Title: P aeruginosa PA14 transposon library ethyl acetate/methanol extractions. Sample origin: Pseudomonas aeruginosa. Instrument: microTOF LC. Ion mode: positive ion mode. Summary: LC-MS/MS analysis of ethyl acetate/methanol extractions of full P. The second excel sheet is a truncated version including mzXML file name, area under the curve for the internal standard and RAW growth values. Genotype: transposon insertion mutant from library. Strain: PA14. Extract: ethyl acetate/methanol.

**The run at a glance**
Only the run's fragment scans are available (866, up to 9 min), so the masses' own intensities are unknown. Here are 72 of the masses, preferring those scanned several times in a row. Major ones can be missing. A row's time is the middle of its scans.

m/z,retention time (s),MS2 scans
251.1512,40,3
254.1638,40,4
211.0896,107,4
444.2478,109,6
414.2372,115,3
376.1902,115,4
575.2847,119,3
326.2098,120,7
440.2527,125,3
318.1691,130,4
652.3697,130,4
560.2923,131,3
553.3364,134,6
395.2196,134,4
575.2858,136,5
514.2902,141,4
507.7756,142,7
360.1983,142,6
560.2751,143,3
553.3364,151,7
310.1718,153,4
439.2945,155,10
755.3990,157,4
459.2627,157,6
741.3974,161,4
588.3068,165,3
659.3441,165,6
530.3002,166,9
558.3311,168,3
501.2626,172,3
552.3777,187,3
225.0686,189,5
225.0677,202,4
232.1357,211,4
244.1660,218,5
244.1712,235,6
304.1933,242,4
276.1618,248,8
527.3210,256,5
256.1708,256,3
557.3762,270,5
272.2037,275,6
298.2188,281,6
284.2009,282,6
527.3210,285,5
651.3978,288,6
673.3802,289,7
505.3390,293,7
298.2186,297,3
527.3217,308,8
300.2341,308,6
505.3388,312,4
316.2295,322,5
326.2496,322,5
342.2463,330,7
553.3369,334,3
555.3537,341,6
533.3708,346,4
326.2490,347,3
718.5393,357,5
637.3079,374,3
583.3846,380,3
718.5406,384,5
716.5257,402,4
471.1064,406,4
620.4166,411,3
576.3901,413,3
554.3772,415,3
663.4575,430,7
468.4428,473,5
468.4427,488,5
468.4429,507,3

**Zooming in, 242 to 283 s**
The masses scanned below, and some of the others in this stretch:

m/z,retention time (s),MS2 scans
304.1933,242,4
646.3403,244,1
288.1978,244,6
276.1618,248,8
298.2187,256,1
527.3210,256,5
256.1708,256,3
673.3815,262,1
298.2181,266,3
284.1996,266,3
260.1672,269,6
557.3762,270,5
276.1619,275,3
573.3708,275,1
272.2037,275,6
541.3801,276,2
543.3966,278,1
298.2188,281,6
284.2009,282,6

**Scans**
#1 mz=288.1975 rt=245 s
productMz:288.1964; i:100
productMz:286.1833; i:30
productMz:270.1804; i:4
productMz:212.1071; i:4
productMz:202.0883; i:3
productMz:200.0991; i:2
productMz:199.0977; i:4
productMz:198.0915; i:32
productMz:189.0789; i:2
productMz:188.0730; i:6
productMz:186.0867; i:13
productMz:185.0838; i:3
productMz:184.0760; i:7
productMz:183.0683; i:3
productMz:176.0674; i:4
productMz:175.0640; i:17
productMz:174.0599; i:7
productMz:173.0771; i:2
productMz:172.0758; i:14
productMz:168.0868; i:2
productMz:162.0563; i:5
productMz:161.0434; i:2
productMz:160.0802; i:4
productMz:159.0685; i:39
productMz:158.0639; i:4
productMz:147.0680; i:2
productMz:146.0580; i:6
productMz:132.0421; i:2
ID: Fragments: 202.0883 C12H12NO2+, 172.0758 C11H10NO+, 162.0563 C9H8NO2+. Composition C18H26NO2+; not identified further.

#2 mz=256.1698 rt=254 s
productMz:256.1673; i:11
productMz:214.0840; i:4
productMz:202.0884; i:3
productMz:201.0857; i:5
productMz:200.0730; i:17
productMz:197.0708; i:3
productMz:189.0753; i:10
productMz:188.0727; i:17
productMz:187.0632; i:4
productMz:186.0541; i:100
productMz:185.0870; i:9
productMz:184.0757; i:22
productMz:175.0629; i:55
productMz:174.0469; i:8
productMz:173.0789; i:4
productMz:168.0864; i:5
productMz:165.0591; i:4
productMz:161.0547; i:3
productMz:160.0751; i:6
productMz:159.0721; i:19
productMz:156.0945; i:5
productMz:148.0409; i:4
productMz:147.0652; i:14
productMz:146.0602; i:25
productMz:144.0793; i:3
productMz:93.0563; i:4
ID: Assigned product ions: 184.0757 C12H10NO+, 146.0602 C9H8NO+. Best ion formula, uncertain: C17H22NO+. Some main peaks are unassigned, so the spectrum may be mixed.

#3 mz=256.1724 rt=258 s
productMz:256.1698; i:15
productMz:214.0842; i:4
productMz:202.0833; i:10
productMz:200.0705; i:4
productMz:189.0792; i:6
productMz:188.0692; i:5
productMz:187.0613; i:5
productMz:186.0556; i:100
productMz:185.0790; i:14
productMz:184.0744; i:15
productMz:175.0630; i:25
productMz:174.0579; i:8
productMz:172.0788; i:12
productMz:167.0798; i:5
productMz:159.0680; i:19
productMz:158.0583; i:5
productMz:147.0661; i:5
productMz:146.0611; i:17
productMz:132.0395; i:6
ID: Assigned ions: 158.0583 C10H8NO+, 146.0611 C9H8NO+. Best ion formula, uncertain: C17H22NO+. Some main peaks are unassigned, so the spectrum may be mixed.

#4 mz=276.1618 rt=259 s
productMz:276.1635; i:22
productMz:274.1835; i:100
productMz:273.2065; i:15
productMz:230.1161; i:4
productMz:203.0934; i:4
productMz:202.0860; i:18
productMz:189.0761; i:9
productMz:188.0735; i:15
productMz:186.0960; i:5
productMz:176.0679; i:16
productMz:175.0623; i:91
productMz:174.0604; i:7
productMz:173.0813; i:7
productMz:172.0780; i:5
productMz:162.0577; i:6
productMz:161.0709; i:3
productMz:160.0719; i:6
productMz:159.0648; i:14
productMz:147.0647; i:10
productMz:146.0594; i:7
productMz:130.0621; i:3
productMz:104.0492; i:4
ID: Best ion formula, uncertain: C16H22NO3+. This scan alone may not settle the call.

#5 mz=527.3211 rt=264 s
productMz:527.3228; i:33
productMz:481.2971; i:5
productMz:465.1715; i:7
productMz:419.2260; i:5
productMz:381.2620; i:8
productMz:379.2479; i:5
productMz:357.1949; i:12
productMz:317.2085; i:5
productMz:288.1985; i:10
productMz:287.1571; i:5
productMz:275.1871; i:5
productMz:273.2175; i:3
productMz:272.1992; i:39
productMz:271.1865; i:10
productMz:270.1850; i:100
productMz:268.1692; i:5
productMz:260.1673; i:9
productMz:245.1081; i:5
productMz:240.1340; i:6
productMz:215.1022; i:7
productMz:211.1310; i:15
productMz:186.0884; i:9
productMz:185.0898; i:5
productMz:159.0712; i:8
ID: Fragments: 379.2479 C20H36NaO5+, 357.1949 C18H29O7+, 275.1871 C14H27O5+. [M+Na]+ of C26H48O9; a weak lead is Rha-C10-C10, CCCCCCCC(CC(=O)O)OC(=O)CC(CCCCCCC)OC1OC(C)C(O)C(O)C1O or something close to it. Confidence 0.56.

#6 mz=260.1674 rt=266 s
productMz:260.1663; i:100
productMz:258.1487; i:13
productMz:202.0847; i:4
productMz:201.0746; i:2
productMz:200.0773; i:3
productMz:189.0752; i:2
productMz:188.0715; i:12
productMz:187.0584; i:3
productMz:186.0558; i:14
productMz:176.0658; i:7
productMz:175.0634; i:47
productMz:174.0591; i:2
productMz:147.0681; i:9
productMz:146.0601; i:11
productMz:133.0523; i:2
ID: Assigned ions: 188.0715 C11H10NO2+, 146.0601 C9H8NO+. C16H22NO2+; most likely C16H21NO2 as [M+H]+. No structure assigned. Confidence 0.77.
Possible structures for C16H21NO2 [M+H]+ (probability):
  2-heptyl-3-hydroxy-4(1H)-Quinolone, CCCCCCCc1nc2ccccc2c(O)c1O 38%
  none of these 62%

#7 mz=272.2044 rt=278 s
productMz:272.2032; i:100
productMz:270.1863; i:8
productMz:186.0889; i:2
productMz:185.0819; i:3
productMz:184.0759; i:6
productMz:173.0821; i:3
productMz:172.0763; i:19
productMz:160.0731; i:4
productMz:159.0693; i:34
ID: Likely 2-Nonylquinolin-4(1h)-One, CCCCCCCCCc1cc(=O)c2ccccc2[nH]1 or a close isomer (C18H25NO, [M+H]+). Confidence 0.83. Class: Quinolines and derivatives.
Possible structures for C18H25NO [M+H]+ (probability):
  2-Nonylquinolin-4(1h)-One, CCCCCCCCCc1cc(=O)c2ccccc2[nH]1 33%
  3-methyl-2-octyl-1H-quinolin-4-one, CCCCCCCCc1[nH]c2ccccc2c(=O)c1C 4%
  none of these 63%

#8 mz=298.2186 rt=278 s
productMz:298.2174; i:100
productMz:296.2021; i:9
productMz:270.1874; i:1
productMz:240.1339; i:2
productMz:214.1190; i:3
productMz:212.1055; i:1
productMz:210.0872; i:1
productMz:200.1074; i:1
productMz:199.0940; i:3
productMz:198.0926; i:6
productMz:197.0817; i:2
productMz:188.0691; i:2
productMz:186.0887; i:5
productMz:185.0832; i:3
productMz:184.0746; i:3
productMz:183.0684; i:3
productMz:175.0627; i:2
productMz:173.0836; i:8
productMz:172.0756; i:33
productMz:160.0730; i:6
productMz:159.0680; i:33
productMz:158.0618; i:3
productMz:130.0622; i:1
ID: Peaks explained: 198.0926 C13H12NO+, 184.0746 C12H10NO+, 172.0756 C11H10NO+, 158.0618 C10H8NO+. [M+H]+ of C20H27NO; a weak lead is CCCCCCCCC=CCc1cc(=O)c2ccccc2[nH]1 or something close to it. Confidence 0.51. Class: Quinolines and derivatives.

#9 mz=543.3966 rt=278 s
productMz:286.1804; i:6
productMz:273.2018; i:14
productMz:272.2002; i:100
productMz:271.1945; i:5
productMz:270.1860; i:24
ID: Comes out with scan 7, and together they fit one molecule, C18H25NO, as [M+H]+ there and [2M+H]+ here. So this ion is probably C36H51N2O2+.

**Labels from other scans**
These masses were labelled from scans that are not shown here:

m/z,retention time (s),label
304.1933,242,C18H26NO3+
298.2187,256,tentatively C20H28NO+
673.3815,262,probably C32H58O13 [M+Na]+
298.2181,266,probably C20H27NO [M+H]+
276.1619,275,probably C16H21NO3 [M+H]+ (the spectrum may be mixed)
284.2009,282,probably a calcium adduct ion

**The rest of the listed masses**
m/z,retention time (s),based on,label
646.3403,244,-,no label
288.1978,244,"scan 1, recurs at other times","probably C18H26NO2+ (perhaps background, or a peak's tail)"
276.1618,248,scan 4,tentatively C16H22NO3+
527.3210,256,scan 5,"tentatively Rha-C10-C10 or an isomer, C26H48O9 [M+Na]+"
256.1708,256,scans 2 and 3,tentatively C17H22NO+ (the spectrum may be mixed)
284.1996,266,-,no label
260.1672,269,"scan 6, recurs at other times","probably C16H21NO2 [M+H]+ (perhaps background, or a peak's tail)"
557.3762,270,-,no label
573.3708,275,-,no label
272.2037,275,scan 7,"likely 2-Nonylquinolin-4(1h)-One or an isomer, C18H25NO [M+H]+"
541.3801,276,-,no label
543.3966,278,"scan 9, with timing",probably [2M+H]+ of the molecule that gives 272.2037 (likely 2-Nonylquinolin-4(1h)-One or an isomer)
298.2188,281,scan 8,"tentatively CCCCCCCCC=CCc1cc(=O)c2ccccc2[nH]1 or an isomer, C20H27NO [M+H]+"

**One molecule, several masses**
- At 275 s, 2 masses probably come from one molecule, likely 2-Nonylquinolin-4(1h)-One or an isomer (C18H25NO): 272.2037 [M+H]+ and 543.3966 [2M+H]+.